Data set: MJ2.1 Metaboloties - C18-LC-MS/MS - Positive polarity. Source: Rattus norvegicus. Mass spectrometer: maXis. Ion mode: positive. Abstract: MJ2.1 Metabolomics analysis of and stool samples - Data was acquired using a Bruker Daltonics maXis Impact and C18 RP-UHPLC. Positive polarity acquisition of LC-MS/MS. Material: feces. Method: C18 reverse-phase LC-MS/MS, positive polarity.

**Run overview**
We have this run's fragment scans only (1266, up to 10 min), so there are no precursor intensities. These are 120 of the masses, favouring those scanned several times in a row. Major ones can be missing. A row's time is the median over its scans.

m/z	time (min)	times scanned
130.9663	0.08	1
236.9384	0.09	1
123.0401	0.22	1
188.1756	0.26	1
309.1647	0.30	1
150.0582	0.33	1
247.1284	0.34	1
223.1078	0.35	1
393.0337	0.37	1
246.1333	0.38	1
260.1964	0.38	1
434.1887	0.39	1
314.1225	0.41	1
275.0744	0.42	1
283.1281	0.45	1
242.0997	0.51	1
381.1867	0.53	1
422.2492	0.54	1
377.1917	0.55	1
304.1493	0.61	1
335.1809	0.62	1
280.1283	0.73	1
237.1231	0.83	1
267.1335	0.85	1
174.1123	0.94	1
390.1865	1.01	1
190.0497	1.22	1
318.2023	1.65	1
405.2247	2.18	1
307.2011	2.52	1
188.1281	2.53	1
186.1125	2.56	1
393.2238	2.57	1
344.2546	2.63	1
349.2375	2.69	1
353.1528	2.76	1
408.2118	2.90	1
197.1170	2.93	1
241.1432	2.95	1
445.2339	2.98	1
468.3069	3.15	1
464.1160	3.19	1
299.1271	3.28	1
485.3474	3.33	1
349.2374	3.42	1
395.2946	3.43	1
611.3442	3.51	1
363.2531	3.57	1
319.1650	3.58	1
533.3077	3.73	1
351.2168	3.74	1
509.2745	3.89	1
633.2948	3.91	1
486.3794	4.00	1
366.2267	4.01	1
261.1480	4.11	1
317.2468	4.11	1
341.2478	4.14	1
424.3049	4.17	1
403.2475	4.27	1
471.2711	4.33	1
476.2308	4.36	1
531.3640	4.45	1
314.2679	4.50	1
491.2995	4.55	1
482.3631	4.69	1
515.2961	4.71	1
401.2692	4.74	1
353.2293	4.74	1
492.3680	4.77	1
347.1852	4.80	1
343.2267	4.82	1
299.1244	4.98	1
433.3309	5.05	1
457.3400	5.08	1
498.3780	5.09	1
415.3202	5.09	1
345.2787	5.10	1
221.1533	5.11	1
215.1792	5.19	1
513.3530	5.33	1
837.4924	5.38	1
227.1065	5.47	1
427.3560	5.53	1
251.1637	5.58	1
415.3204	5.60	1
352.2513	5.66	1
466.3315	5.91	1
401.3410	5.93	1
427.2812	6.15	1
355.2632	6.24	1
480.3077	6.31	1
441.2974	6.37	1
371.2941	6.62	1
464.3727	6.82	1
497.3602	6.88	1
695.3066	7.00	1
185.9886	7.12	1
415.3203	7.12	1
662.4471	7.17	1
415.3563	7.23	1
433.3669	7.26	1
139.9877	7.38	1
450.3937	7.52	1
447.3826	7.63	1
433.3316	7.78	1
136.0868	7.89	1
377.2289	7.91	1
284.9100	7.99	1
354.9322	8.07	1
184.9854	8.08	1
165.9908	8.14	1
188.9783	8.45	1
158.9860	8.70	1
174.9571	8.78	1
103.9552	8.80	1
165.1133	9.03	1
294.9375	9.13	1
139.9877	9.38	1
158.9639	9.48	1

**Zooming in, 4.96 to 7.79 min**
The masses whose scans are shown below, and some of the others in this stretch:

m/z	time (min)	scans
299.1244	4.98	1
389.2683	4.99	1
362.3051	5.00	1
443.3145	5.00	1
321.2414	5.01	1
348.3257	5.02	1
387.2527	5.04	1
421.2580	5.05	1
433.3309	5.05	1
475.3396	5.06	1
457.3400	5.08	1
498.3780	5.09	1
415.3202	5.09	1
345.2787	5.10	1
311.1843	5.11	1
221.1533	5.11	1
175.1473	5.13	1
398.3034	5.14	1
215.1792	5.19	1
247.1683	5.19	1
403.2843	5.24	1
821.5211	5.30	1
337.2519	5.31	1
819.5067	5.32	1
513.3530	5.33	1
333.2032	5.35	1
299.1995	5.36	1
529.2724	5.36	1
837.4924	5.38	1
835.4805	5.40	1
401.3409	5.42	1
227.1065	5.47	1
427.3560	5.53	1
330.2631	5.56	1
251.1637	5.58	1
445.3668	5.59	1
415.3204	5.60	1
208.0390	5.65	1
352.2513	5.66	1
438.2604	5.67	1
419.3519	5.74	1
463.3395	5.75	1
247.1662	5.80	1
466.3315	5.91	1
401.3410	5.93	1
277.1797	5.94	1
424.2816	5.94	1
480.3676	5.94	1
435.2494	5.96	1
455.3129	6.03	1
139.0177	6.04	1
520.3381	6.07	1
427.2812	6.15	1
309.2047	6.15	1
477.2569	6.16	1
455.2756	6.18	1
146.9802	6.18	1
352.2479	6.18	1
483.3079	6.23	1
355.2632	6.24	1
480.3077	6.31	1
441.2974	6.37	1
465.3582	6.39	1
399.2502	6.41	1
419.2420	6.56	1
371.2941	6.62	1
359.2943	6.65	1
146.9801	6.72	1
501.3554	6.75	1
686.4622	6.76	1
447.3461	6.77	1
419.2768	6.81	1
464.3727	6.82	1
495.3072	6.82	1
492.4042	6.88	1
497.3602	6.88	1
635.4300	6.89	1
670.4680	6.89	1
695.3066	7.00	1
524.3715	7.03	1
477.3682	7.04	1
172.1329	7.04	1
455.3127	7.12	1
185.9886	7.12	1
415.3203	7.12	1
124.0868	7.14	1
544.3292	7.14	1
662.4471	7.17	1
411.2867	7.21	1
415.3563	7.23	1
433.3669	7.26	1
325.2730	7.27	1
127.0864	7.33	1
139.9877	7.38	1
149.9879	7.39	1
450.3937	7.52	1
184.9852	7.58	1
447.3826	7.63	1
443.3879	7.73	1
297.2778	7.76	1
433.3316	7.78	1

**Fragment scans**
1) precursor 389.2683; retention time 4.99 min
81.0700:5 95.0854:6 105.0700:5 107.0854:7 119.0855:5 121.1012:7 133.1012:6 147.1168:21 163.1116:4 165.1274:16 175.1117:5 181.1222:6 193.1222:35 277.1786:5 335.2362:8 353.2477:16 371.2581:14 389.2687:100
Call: C24H37O4+; most likely C24H36O4 as [M+H]+. No structure assigned. Estimated probability 0.71.
Peaks: 81.0700 C6H9+ | 95.0854 C7H11+ | 105.0700 C8H9+ | 107.0854 C8H11+ | 119.0855 C9H11+ | 121.1012 C9H13+ | 133.1012 C10H13+ | 147.1168 C11H15+ | 163.1116 C11H15O+ | 165.1274 C11H17O+ | 175.1117 C12H15O+ | 181.1222 C11H17O2+ | 193.1222 C12H17O2+ (C12H20O2 lost) | 277.1786 C17H25O3+ (C7H12O lost) | 335.2362 C24H31O+ (3 H2O lost) | 353.2477 C24H33O2+ (2 H2O lost) | 371.2581 C24H35O3+ (H2O lost) | 389.2687 C24H37O4+ precursor
Possible structures for C24H36O4 [M+H]+ (probability): 3beta-Hydroxy-11-oxo-5beta-chol-8-en-24-oic Acid, CC(CCC(=O)O)C1CCC2C3=C(C(=O)CC21C)C1(C)CCC(O)CC1CC3, p=0.18 | 3beta-Hydroxy-7-oxochol-5-en-24-oic Acid, CC(CCC(=O)O)C1CCC2C3C(=O)C=C4CC(O)CCC4(C)C3CCC12C, p=0.09 | 3,6-Diketocholanic acid, CC(CCC(=O)O)C1CCC2C3CC(=O)C4CC(=O)CCC4(C)C3CCC12C, p=0.04 | not listed, p=0.69

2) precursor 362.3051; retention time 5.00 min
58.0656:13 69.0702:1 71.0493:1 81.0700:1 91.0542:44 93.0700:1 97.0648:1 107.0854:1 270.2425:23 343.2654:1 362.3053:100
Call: Composition C23H40NO2+; not identified further. Estimated probability 1.00. Class: Benzene and substituted derivatives.
Peaks: 58.0656 C3H8N+ | 91.0542 C7H7+ | 270.2425 C16H32NO2+ (C7H8 lost) | 362.3053 C23H40NO2+ precursor

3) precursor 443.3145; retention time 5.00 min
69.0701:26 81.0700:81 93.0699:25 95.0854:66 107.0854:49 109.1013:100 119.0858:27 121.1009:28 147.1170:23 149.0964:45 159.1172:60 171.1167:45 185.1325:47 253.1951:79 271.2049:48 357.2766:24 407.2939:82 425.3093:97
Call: Composition C28H43O4+; not identified further. Estimated probability 0.99.
Peaks: 69.0701 C5H9+ | 81.0700 C6H9+ | 93.0699 C7H9+ | 95.0854 C7H11+ | 107.0854 C8H11+ | 109.1013 C8H13+ | 119.0858 C9H11+ | 121.1009 C9H13+ | 147.1170 C11H15+ | 149.0964 C10H13O+ | 159.1172 C12H15+ | 171.1167 C13H15+ | 185.1325 C14H17+ | 253.1951 C19H25+ (C9H18O4 lost) | 271.2049 C19H27O+ (C9H16O3 lost) | 407.2939 C28H39O2+ (2 H2O lost)

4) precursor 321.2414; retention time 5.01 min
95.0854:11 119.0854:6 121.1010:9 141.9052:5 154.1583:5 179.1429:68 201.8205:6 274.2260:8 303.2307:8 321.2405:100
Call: Composition C20H33O3+; not identified further. Estimated probability 0.99.
Peaks: 95.0854 C7H11+ | 119.0854 C9H11+ | 121.1010 C9H13+ | 179.1429 C12H19O+ (C8H14O2 lost) | 303.2307 C20H31O2+ (H2O lost) | 321.2405 C20H33O3+ precursor

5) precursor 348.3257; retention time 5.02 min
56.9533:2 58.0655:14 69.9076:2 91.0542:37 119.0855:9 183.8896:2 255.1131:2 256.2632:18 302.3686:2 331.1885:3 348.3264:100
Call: C23H42NO+; most likely C23H42NO as [M]+. No structure assigned. Estimated probability 0.93.
Peaks: 58.0655 C3H8N+ | 91.0542 C7H7+ | 119.0855 C9H11+ | 256.2632 C16H34NO+ (C7H8 lost) | 348.3264 C23H42NO+ precursor
Possible structures for C23H42NO [M]+ (probability): C[N+](C)(CCCCCCCCCCCCCCO)Cc1ccccc1 (in silico), p=0.18 | not listed, p=0.82

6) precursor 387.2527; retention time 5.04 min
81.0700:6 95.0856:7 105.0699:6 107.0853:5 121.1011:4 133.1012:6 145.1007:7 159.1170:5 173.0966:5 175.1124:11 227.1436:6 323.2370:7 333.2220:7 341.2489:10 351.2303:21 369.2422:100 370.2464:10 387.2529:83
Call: Level 3: related to the [M+H-H2O]+ ion of 12-Ketolithocholic acid, CC(CCC(=O)O)C1CCC2C3CCC4CC(O)CCC4(C)C3CC(=O)C12C, with +O -H2 (+13.9793 Da). That gives C24H35O4+. Treat the relationship as a lead only.
Peaks: 81.0700 C6H9+ | 95.0856 C7H11+ | 107.0853 C8H11+ | 121.1011 C9H13+ | 133.1012 C10H13+ | 145.1007 C11H13+ | 159.1170 C12H15+ | 173.0966 C12H13O+ | 175.1124 C12H15O+ | 227.1436 C16H19O+ (C8H16O3 lost) | 323.2370 C23H31O+ (CH2O2 + H2O lost) | 333.2220 C24H29O+ (3 H2O lost) | 351.2303 C24H31O2+ (2 H2O lost) | 369.2422 C24H33O3+ (H2O lost) | 387.2529 C24H35O4+ precursor

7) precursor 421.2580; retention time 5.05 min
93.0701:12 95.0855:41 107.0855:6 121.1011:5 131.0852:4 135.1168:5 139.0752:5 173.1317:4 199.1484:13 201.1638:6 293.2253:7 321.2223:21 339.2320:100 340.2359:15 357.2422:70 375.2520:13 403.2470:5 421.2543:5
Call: Composition C24H37O6+; not identified further. Estimated probability 1.00.
Peaks: 93.0701 C7H9+ | 95.0855 C7H11+ | 107.0855 C8H11+ | 121.1011 C9H13+ | 131.0852 C10H11+ | 135.1168 C10H15+ | 139.0752 C8H11O2+ | 173.1317 C13H17+ | 199.1484 C15H19+ | 201.1638 C15H21+ | 293.2253 C22H29+ | 321.2223 C23H29O+ | 339.2320 C23H31O2+ | 357.2422 C23H33O3+ (CH2O2 + H2O lost) | 375.2520 C23H35O4+ (CH2O2 lost) | 403.2470 C24H35O5+ (H2O lost) | 421.2543 C24H37O6+ precursor

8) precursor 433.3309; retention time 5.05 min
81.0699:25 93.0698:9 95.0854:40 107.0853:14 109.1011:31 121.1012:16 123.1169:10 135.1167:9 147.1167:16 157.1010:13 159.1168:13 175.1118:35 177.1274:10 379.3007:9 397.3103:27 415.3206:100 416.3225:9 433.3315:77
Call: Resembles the [M+H-H2O]+ spectrum of Deoxycholic acid (CC(CCC(=O)O)C1CCC2C3CCC4CC(O)CCC4(C)C3CC(O)C12C, m/z 375.2894); the precursor differs by +C3H6O. Ion formula C27H45O4+. The link is tentative.
Peaks: 81.0699 C6H9+ | 93.0698 C7H9+ | 95.0854 C7H11+ | 107.0853 C8H11+ | 109.1011 C8H13+ | 121.1012 C9H13+ | 123.1169 C9H15+ | 135.1167 C10H15+ | 147.1167 C11H15+ | 157.1010 C12H13+ | 159.1168 C12H15+ | 177.1274 C12H17O+ | 379.3007 C27H39O+ (3 H2O lost) | 397.3103 C27H41O2+ (2 H2O lost) | 415.3206 C27H43O3+ (H2O lost) | 433.3315 C27H45O4+ precursor

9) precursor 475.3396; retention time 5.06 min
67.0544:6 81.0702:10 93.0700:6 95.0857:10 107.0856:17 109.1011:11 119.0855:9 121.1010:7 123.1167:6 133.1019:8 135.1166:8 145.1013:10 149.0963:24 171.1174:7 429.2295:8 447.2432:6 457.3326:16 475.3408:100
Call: C27H48NaO5+; most likely C27H48O5 as [M+Na]+. No structure assigned. Estimated probability 0.90. Class: Steroids and steroid derivatives. Another ion of the same compound would help confirm this.
Peaks: 67.0544 C5H7+ | 81.0702 C6H9+ | 93.0700 C7H9+ | 95.0857 C7H11+ | 107.0856 C8H11+ | 109.1011 C8H13+ | 119.0855 C9H11+ | 121.1010 C9H13+ | 123.1167 C9H15+ | 133.1019 C10H13+ | 135.1166 C10H15+ | 145.1013 C11H13+ | 149.0963 C10H13O+ | 171.1174 C13H15+ | 475.3408 C27H48NaO5+ precursor

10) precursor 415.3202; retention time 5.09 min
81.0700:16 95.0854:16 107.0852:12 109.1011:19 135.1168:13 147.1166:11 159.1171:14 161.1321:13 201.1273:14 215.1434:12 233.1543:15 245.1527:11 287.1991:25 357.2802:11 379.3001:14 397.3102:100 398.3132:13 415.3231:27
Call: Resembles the [M+H]+ spectrum of 3-hydroxy-5-cholestenoic acid (CC(CCCC(C)C1CCC2C3CC=C4CC(O)CCC4(C)C3CCC12C)C(=O)O, m/z 417.3363); the precursor differs by -H2. That gives C27H42O3 ([M+H]+). The formula is firmer than the structure.
Peaks: 81.0700 C6H9+ | 95.0854 C7H11+ | 107.0852 C8H11+ | 109.1011 C8H13+ | 135.1168 C10H15+ | 147.1166 C11H15+ | 159.1171 C12H15+ | 161.1321 C12H17+ | 233.1543 C15H21O2+ (C12H22O lost) | 379.3001 C27H39O+ (2 H2O lost) | 397.3102 C27H41O2+ (H2O lost) | 415.3231 C27H43O3+ precursor

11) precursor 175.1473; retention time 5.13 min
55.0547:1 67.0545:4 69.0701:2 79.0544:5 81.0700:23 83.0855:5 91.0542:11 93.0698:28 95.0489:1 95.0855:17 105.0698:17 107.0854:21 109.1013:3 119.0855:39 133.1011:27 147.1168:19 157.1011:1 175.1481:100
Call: Composition C13H19+; not identified further. Estimated probability 1.00.
Peaks: 67.0545 C5H7+ (C8H12 lost) | 69.0701 C5H9+ (C8H10 lost) | 79.0544 C6H7+ (C7H12 lost) | 81.0700 C6H9+ (C7H10 lost) | 83.0855 C6H11+ (C7H8 lost) | 91.0542 C7H7+ (C6H12 lost) | 93.0698 C7H9+ (C6H10 lost) | 95.0855 C7H11+ (C6H8 lost) | 105.0698 C8H9+ (C5H10 lost) | 107.0854 C8H11+ (C5H8 lost) | 109.1013 C8H13+ (C5H6 lost) | 119.0855 C9H11+ (C4H8 lost) | 133.1011 C10H13+ (C3H6 lost) | 147.1168 C11H15+ (C2H4 lost) | 175.1481 C13H19+ precursor

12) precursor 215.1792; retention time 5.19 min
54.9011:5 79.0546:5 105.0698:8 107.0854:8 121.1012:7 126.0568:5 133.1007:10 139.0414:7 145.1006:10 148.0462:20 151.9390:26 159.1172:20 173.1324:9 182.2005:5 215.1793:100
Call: Composition C16H23+; not identified further. This scan alone may not settle the call. Estimated probability 0.98.
Peaks: 79.0546 C6H7+ (C10H16 lost) | 105.0698 C8H9+ (C8H14 lost) | 107.0854 C8H11+ (C8H12 lost) | 121.1012 C9H13+ (C7H10 lost) | 133.1007 C10H13+ (C6H10 lost) | 145.1006 C11H13+ (C5H10 lost) | 159.1172 C12H15+ (C4H8 lost) | 173.1324 C13H17+ (C3H6 lost) | 215.1793 C16H23+ precursor

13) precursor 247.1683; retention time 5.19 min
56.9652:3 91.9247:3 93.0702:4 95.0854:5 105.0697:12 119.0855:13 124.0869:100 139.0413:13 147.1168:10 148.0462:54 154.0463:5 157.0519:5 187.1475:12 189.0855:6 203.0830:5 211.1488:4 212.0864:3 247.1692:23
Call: Ion formula probably C16H23O2+. This scan alone may not settle the call.

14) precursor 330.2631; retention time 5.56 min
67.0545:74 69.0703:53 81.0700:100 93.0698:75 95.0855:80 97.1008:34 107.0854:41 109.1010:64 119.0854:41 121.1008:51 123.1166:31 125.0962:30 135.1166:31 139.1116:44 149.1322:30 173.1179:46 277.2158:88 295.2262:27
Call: Composition C18H36NO4+; not identified further. Estimated probability 1.00.
Peaks: 67.0545 C5H7+ | 69.0703 C5H9+ | 81.0700 C6H9+ | 93.0698 C7H9+ | 95.0855 C7H11+ | 97.1008 C7H13+ | 107.0854 C8H11+ | 109.1010 C8H13+ | 119.0854 C9H11+ | 121.1008 C9H13+ | 123.1166 C9H15+ | 125.0962 C8H13O+ | 135.1166 C10H15+ | 139.1116 C9H15O+ (C9H21NO3 lost) | 149.1322 C11H17+ | 173.1179 C9H17O3+ (C9H19NO lost) | 277.2158 C18H29O2+ (2 H2O + NH3 lost) | 295.2262 C18H31O3+ (H2O + NH3 lost)

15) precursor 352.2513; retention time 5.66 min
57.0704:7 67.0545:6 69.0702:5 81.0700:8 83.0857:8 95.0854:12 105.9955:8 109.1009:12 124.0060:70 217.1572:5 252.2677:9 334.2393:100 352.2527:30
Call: C17H38NO4S+; most likely C17H37NO4S as [M+H]+. No structure assigned.

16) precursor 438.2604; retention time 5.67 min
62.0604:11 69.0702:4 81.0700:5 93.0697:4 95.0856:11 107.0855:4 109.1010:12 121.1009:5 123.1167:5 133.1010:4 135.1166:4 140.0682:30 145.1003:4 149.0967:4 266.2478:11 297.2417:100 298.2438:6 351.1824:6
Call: lysophosphatidylethanolamine; LPE 15:1; C20H40NO7P; [M+H]+. The chain is known only by its carbons and double bonds.
Peaks: 62.0604 C2H8NO+ | 69.0702 C5H9+ | 81.0700 C6H9+ | 93.0697 C7H9+ | 95.0856 C7H11+ | 107.0855 C8H11+ | 109.1010 C8H13+ | 121.1009 C9H13+ | 123.1167 C9H15+ | 135.1166 C10H15+ | 266.2478 C17H32NO+ (C3H9O6P lost) | 297.2417 C18H33O3+ (C2H8NO4P lost)

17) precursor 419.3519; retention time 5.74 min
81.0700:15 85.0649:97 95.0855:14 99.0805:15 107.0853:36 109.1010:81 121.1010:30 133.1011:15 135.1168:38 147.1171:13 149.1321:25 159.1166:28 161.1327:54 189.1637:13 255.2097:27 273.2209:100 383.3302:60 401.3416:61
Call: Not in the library, but it fragments like Panaxadiol (CC1(C)CCCC(C)(C2CCC3(C)C2C(O)CC2C4(C)CCC(O)C(C)(C)C4CCC23C)O1) offset by -42.0470 = -C3H6. Formula C27H46O3, [M+H]+. The scaffold is a hypothesis.
Peaks: 81.0700 C6H9+ | 85.0649 C5H9O+ | 95.0855 C7H11+ | 99.0805 C6H11O+ | 107.0853 C8H11+ | 109.1010 C8H13+ | 121.1010 C9H13+ | 133.1011 C10H13+ | 135.1168 C10H15+ | 147.1171 C11H15+ | 149.1321 C11H17+ | 159.1166 C12H15+ | 161.1327 C12H17+ | 189.1637 C14H21+ | 383.3302 C27H43O+ (2 H2O lost) | 401.3416 C27H45O2+ (H2O lost)

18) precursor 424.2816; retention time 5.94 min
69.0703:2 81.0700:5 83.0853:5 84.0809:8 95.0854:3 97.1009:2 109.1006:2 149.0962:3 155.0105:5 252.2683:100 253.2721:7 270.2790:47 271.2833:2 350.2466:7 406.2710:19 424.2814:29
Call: Level 3: related to LPE O-16:1, with -CH2 (-14.0157 Da). Likely C20H42NO6P, observed as [M+H]+. Probably one CH2 fewer (demethylated form or lower homolog); the site is not known.
Peaks: 69.0703 C5H9+ | 81.0700 C6H9+ | 83.0853 C6H11+ | 84.0809 C5H10N+ | 95.0854 C7H11+ | 97.1009 C7H13+ | 155.0105 C3H8O5P+ | 252.2683 C17H34N+ (C3H9O6P lost) | 270.2790 C17H36NO+ (C3H7O5P lost) | 350.2466 C17H37NO4P+ (C3H6O2 lost) | 406.2710 C20H41NO5P+ (H2O lost) | 424.2814 C20H43NO6P+ precursor

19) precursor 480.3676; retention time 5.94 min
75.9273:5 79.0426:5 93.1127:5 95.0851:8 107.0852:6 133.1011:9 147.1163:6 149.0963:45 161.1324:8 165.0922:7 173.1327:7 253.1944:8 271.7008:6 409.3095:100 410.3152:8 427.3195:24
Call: C28H50NO5+; most likely C28H46O5 as [M+NH4]+. No structure assigned. Estimated probability 0.94.
Peaks: 95.0851 C7H11+ | 107.0852 C8H11+ | 133.1011 C10H13+ | 147.1163 C11H15+ | 149.0963 C10H13O+ | 161.1324 C12H17+ | 173.1327 C13H17+ | 253.1944 C19H25+ | 409.3095 C28H41O2+ | 427.3195 C28H43O3+ (2 H2O + NH3 lost)
Possible structures for C28H46O5 [M+NH4]+ (probability): Methyl-3,7,12-trihydroxycholest-24-ene-26-oate, COC(=O)C(C)=CCCC(C)C1CCC2C3C(O)CC4CC(O)CCC4(C)C3CC(O)C12C, p=0.24 | CC(=CCC(C)C1CCC2C3C(O)CC4CC(O)CCC4(C)C3CC(O)C12C)C(C)C(=O)O, p=0.20 | CC(=CCCC(C)C1CCC2C3C(O)CC4CC(O)CC(C)C4(C)C3CC(O)C12C)C(=O)O, p=0.14 | CC(C)C(=CCC(C)C1CCC2C3C(O)CC4CC(O)CCC4(C)C3CC(O)C12C)C(=O)O, p=0.11 | not listed, p=0.31

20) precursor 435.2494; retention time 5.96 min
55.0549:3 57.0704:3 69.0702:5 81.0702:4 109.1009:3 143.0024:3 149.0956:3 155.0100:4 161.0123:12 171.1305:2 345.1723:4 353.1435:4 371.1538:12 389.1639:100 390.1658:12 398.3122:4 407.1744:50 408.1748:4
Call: Ion formula probably C21H40O7P+. Another ion of the same compound would help confirm this. Much of the strong signal is not assigned to this ion.

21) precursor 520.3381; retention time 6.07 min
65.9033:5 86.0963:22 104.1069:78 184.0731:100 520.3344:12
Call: Tentatively the lipid LPC 18:2 (C26H50NO7P, [M+H]+). Estimated probability 0.56.
Peaks: 86.0963 C5H12N+ | 104.1069 C5H14NO+ | 184.0731 C5H15NO4P+ | 520.3344 C26H51NO7P+ precursor

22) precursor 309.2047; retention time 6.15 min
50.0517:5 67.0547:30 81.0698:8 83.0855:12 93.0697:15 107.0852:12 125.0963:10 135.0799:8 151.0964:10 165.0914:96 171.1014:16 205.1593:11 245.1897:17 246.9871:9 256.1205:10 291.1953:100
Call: Ion formula probably C18H29O4+. Estimated probability 0.56.
Peaks: 67.0547 C5H7+ | 81.0698 C6H9+ | 83.0855 C6H11+ | 93.0697 C7H9+ | 107.0852 C8H11+ | 125.0963 C8H13O+ (C10H16O3 lost) | 135.0799 C9H11O+ (C9H18O3 lost) | 151.0964 C6H15O4+ (C12H14 lost) | 165.0914 C10H13O2+ (C8H16O2 lost) | 171.1014 C9H15O3+ (C9H14O lost) | 205.1593 C14H21O+ (C4H8O3 lost) | 245.1897 C17H25O+ (CH2O2 + H2O lost) | 291.1953 C18H27O3+ (H2O lost)

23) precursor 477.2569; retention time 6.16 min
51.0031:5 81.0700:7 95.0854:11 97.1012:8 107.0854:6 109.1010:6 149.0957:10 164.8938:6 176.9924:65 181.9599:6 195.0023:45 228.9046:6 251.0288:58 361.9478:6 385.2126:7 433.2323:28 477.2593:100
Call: C21H43NaO8P+; most likely C21H43O8P as [M+Na]+. No structure assigned. Estimated probability 0.88. Class: Glycerophospholipids. Another ion of the same compound would help confirm this.
Peaks: 81.0700 C6H9+ | 95.0854 C7H11+ | 97.1012 C7H13+ | 107.0854 C8H11+ | 109.1010 C8H13+ | 149.0957 C10H13O+ | 176.9924 C3H7NaO5P+ | 195.0023 C3H9NaO6P+ | 251.0288 C6H13NaO7P+ | 433.2323 C19H39NaO7P+ (C2H4O lost) | 477.2593 C21H43NaO8P+ precursor

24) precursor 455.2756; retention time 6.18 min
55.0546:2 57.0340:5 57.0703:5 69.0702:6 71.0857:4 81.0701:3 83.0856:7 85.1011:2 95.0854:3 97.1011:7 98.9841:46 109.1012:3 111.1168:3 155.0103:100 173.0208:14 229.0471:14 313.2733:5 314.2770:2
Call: Comes out with scan 23, and the two masses fit one molecule, C21H43O8P, as [M+Na]+ there and [M+H]+ here. Tentatively the lipid LPG O-15:1 (C21H43O8P, [M+H]+). Estimated probability 0.51.
Peaks: 57.0340 C3H5O+ | 57.0703 C4H9+ | 69.0702 C5H9+ | 71.0857 C5H11+ | 83.0856 C6H11+ | 97.1011 C7H13+ | 98.9841 H4O4P+ | 155.0103 C3H8O5P+ | 173.0208 C3H10O6P+ | 229.0471 C6H14O7P+ | 313.2733 C19H37O3+ (C2H7O5P lost)

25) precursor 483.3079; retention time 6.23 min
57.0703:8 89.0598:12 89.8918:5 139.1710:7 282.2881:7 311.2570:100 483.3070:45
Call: Low-mass fragments fit 89.0598 C4H9O2+, 57.0703 C4H9+. Formula candidates: C23H48O8P+ 0.38; C30H43O5+ 0.09. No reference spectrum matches.

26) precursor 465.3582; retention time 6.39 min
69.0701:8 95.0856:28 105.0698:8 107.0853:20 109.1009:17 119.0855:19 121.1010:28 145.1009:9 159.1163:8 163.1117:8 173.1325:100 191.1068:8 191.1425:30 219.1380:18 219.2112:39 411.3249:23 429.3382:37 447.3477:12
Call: Composition C28H49O5+; not identified further. Estimated probability 0.99.
Peaks: 69.0701 C5H9+ | 95.0856 C7H11+ | 105.0698 C8H9+ | 107.0853 C8H11+ | 109.1009 C8H13+ | 119.0855 C9H11+ | 121.1010 C9H13+ | 145.1009 C11H13+ | 159.1163 C12H15+ | 163.1117 C11H15O+ | 173.1325 C13H17+ | 191.1068 C12H15O2+ | 191.1425 C13H19O+ | 219.1380 C14H19O2+ | 219.2112 C16H27+ | 411.3249 C28H43O2+ (3 H2O lost) | 447.3477 C28H47O4+ (H2O lost)

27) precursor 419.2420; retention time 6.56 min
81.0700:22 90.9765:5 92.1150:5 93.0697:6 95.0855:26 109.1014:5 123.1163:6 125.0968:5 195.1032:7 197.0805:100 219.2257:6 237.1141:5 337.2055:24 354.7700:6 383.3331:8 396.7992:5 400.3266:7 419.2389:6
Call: Ion formula probably C24H35O6+. Estimated probability 0.90.
Peaks: 81.0700 C6H9+ | 93.0697 C7H9+ | 95.0855 C7H11+ | 109.1014 C8H13+ | 123.1163 C9H15+ | 125.0968 C8H13O+ | 197.0805 C10H13O4+ | 419.2389 C24H35O6+ precursor

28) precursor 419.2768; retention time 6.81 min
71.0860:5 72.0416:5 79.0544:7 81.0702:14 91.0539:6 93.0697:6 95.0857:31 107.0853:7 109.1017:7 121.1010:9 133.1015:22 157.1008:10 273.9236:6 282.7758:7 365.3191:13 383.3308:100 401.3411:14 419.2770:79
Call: Ion formula probably C25H39O5+. This scan alone may not settle the call.

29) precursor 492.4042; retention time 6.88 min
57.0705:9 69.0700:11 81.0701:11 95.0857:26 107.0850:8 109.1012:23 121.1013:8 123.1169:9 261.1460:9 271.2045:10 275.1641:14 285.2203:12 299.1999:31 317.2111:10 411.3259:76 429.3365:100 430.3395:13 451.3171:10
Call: C30H54NO4+; most likely C30H50O4 as [M+NH4]+. No structure assigned. Estimated probability 0.90.
Peaks: 57.0705 C4H9+ | 69.0700 C5H9+ | 81.0701 C6H9+ | 95.0857 C7H11+ | 107.0850 C8H11+ | 109.1012 C8H13+ | 121.1013 C9H13+ | 123.1169 C9H15+ | 411.3259 C28H43O2+ | 429.3365 C28H45O3+

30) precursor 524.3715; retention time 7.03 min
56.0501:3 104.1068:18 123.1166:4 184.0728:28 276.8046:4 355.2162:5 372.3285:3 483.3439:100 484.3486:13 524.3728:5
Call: Composition C26H55NO7P+; not identified further. Estimated probability 0.94.
Peaks: 104.1068 C5H14NO+ | 184.0728 C5H15NO4P+ | 483.3439 C24H52O7P+ (C2H3N lost) | 524.3728 C26H55NO7P+ precursor

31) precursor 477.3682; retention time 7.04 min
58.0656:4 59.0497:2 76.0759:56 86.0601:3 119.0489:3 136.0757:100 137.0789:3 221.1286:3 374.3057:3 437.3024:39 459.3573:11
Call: C28H49N2O4+; most likely C28H48N2O4 as [M+H]+. No structure assigned. Estimated probability 0.99. Class: Carboxylic acids and derivatives.
Peaks: 58.0656 C3H8N+ | 76.0759 C3H10NO+ | 136.0757 C8H10NO+ | 459.3573 C28H47N2O3+ (H2O lost)

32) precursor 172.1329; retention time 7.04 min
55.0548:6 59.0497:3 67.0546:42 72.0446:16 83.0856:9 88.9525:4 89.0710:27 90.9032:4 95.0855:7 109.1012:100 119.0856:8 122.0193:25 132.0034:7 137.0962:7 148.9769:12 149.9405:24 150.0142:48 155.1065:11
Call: C9H18NO2+; most likely C9H14O2 as [M+NH4]+. No structure assigned. Estimated probability 0.92.
Peaks: 55.0548 C4H7+ (C5H11NO2 lost) | 67.0546 C5H7+ (C4H11NO2 lost) | 83.0856 C6H11+ (C3H7NO2 lost) | 95.0855 C7H11+ (C2H7NO2 lost) | 109.1012 C8H13+ (CH5NO2 lost) | 119.0856 C9H11+ (2 H2O + NH3 lost) | 137.0962 C9H13O+ (H2O + NH3 lost) | 155.1065 C9H15O2+ (NH3 lost)

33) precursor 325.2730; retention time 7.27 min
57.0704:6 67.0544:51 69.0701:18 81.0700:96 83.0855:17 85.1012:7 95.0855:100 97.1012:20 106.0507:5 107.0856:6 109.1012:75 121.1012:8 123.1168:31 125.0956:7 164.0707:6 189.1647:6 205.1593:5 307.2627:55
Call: Composition C20H37O3+; not identified further. Estimated probability 1.00.
Peaks: 57.0704 C4H9+ | 67.0544 C5H7+ | 69.0701 C5H9+ | 81.0700 C6H9+ | 83.0855 C6H11+ | 85.1012 C6H13+ | 95.0855 C7H11+ | 97.1012 C7H13+ | 107.0856 C8H11+ | 109.1012 C8H13+ | 121.1012 C9H13+ | 123.1168 C9H15+ | 125.0956 C8H13O+ | 307.2627 C20H35O2+ (H2O lost)

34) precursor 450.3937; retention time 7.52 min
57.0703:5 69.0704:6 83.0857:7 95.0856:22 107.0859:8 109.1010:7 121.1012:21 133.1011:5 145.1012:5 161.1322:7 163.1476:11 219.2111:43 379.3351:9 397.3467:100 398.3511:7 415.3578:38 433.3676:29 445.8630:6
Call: Composition C28H52NO3+; not identified further. Estimated probability 0.98.
Peaks: 57.0703 C4H9+ | 69.0704 C5H9+ | 83.0857 C6H11+ | 95.0856 C7H11+ | 107.0859 C8H11+ | 109.1010 C8H13+ | 121.1012 C9H13+ | 133.1011 C10H13+ | 145.1012 C11H13+ | 161.1322 C12H17+ | 163.1476 C12H19+ | 219.2111 C16H27+ | 379.3351 C28H43+ | 397.3467 C28H45O+ (2 H2O + NH3 lost) | 415.3578 C28H47O2+ (H2O + NH3 lost) | 433.3676 C28H49O3+ (NH3 lost)

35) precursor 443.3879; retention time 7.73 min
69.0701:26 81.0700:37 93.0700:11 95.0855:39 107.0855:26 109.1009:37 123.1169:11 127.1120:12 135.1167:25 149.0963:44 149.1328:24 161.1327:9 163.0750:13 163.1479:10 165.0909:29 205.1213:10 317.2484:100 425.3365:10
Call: Composition C30H51O2+; not identified further. Estimated probability 0.99.
Peaks: 69.0701 C5H9+ | 81.0700 C6H9+ | 93.0700 C7H9+ | 95.0855 C7H11+ | 107.0855 C8H11+ | 109.1009 C8H13+ | 123.1169 C9H15+ | 127.1120 C8H15O+ | 135.1167 C10H15+ | 149.0963 C10H13O+ | 149.1328 C11H17+ | 161.1327 C12H17+ | 163.0750 C10H11O2+ | 163.1479 C12H19+ | 165.0909 C10H13O2+ | 205.1213 C13H17O2+ | 317.2484 C21H33O2+ (C9H18 lost)

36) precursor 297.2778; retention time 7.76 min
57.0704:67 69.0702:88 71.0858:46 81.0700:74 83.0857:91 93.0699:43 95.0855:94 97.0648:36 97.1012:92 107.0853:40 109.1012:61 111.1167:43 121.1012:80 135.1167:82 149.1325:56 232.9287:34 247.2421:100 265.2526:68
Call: Composition C19H37O2+; not identified further. Estimated probability 1.00.
Peaks: 57.0704 C4H9+ | 69.0702 C5H9+ | 71.0858 C5H11+ | 81.0700 C6H9+ | 83.0857 C6H11+ | 93.0699 C7H9+ | 95.0855 C7H11+ | 97.0648 C6H9O+ | 97.1012 C7H13+ | 107.0853 C8H11+ | 109.1012 C8H13+ (C11H24O2 lost) | 111.1167 C8H15+ (C11H22O2 lost) | 121.1012 C9H13+ | 135.1167 C10H15+ | 149.1325 C11H17+ | 247.2421 C18H31+ | 265.2526 C18H33O+ (CH4O lost)

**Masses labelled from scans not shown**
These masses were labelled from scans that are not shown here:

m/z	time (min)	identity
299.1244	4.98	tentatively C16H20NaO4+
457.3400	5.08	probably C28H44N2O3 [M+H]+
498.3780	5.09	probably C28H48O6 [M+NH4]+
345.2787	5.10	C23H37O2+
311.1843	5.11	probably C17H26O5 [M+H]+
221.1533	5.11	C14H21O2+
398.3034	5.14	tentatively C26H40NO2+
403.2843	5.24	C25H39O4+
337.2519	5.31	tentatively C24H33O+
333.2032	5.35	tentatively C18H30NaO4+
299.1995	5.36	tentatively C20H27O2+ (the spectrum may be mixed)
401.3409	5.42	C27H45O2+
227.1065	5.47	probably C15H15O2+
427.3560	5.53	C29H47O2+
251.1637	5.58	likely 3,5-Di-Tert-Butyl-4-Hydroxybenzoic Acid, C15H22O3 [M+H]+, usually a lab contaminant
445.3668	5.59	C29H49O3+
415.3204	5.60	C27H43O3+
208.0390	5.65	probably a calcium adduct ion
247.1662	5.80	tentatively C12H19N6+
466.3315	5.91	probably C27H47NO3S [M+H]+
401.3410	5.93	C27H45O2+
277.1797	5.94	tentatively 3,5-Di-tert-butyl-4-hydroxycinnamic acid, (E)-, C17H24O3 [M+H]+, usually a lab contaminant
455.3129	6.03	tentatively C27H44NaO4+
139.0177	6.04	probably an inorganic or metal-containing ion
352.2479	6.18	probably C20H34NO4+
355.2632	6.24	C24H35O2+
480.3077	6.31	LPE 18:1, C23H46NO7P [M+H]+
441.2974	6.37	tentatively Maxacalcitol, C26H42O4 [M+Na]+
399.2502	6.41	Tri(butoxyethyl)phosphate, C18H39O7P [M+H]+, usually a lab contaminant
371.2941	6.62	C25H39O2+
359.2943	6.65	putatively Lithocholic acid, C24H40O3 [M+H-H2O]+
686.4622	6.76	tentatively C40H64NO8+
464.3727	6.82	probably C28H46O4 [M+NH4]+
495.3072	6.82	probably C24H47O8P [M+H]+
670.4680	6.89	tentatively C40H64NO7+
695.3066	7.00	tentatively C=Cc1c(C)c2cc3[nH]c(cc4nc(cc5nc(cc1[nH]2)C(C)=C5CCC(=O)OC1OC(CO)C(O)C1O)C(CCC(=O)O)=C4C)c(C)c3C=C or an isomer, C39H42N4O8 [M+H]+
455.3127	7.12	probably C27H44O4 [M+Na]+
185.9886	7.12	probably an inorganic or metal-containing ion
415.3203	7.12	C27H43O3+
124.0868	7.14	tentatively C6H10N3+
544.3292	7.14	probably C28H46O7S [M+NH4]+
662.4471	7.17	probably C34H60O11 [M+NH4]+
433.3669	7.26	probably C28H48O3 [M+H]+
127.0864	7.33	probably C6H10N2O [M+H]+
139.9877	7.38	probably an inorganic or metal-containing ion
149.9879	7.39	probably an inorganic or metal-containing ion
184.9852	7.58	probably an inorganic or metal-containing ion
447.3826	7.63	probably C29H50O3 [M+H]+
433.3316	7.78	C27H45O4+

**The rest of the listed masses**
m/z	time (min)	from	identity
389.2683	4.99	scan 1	probably C24H36O4 [M+H]+
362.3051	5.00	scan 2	C23H40NO2+
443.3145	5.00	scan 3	C28H43O4+
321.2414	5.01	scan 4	C20H33O3+
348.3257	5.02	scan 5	probably C23H42NO [M]+
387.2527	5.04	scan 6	C24H35O4+
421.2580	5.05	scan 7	C24H37O6+
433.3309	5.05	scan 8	C27H45O4+
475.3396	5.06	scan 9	probably C27H48O5 [M+Na]+
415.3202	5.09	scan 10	probably C27H42O3 [M+H]+
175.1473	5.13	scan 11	C13H19+
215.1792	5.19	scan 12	probably C16H23+
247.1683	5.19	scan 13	tentatively C16H23O2+
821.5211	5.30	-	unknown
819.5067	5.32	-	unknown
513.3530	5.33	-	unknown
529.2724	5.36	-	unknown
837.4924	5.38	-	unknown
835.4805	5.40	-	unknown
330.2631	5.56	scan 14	C18H36NO4+
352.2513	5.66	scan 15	probably C17H37NO4S [M+H]+
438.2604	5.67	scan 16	LPE 15:1, C20H40NO7P [M+H]+
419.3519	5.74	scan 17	probably C27H46O3 [M+H]+
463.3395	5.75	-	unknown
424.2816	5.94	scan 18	probably C20H42NO6P [M+H]+
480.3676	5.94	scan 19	probably C28H46O5 [M+NH4]+
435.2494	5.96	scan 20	tentatively C21H40O7P+ (the spectrum may be mixed)
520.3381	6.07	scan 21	tentatively LPC 18:2, C26H50NO7P [M+H]+
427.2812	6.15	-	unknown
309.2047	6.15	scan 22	tentatively C18H29O4+
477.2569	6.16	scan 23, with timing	probably [M+Na]+ of the molecule that gives 455.2756 (tentatively LPG O-15:1)
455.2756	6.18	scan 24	tentatively LPG O-15:1, C21H43O8P [M+H]+
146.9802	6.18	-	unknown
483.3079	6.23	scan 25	unknown
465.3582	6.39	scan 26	C28H49O5+
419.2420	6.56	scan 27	tentatively C24H35O6+
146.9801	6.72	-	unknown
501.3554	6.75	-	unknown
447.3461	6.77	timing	probably [M+H]+ of the molecule that gives 464.3727 (C28H46O4)
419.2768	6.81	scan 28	tentatively C25H39O5+
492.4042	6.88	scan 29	probably C30H50O4 [M+NH4]+
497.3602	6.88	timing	probably [M+Na]+ of the molecule that gives 492.4042 (C30H50O4)
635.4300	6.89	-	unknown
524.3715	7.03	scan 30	C26H55NO7P+
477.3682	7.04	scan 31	probably C28H48N2O4 [M+H]+
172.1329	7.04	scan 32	probably C9H14O2 [M+NH4]+
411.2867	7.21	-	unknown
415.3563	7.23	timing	probably [M+H-H2O]+ of the molecule that gives 433.3669 (C28H48O3)
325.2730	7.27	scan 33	C20H37O3+
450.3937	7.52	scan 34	C28H52NO3+
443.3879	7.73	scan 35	C30H51O2+
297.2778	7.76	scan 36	C19H37O2+

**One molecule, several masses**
- At 6.18 min, 2 masses probably come from one molecule, tentatively LPG O-15:1 (C21H43O8P): 455.2756 [M+H]+ and 477.2569 [M+Na]+.
- At 6.82 min, 2 masses probably come from one molecule, C28H46O4: 464.3727 [M+NH4]+ and 447.3461 [M+H]+.
- At 6.88 min, 2 masses probably come from one molecule, C30H50O4: 492.4042 [M+NH4]+ and 497.3602 [M+Na]+.
- At 7.26 min, 2 masses probably come from one molecule, C28H48O3: 433.3669 [M+H]+ and 415.3563 [M+H-H2O]+.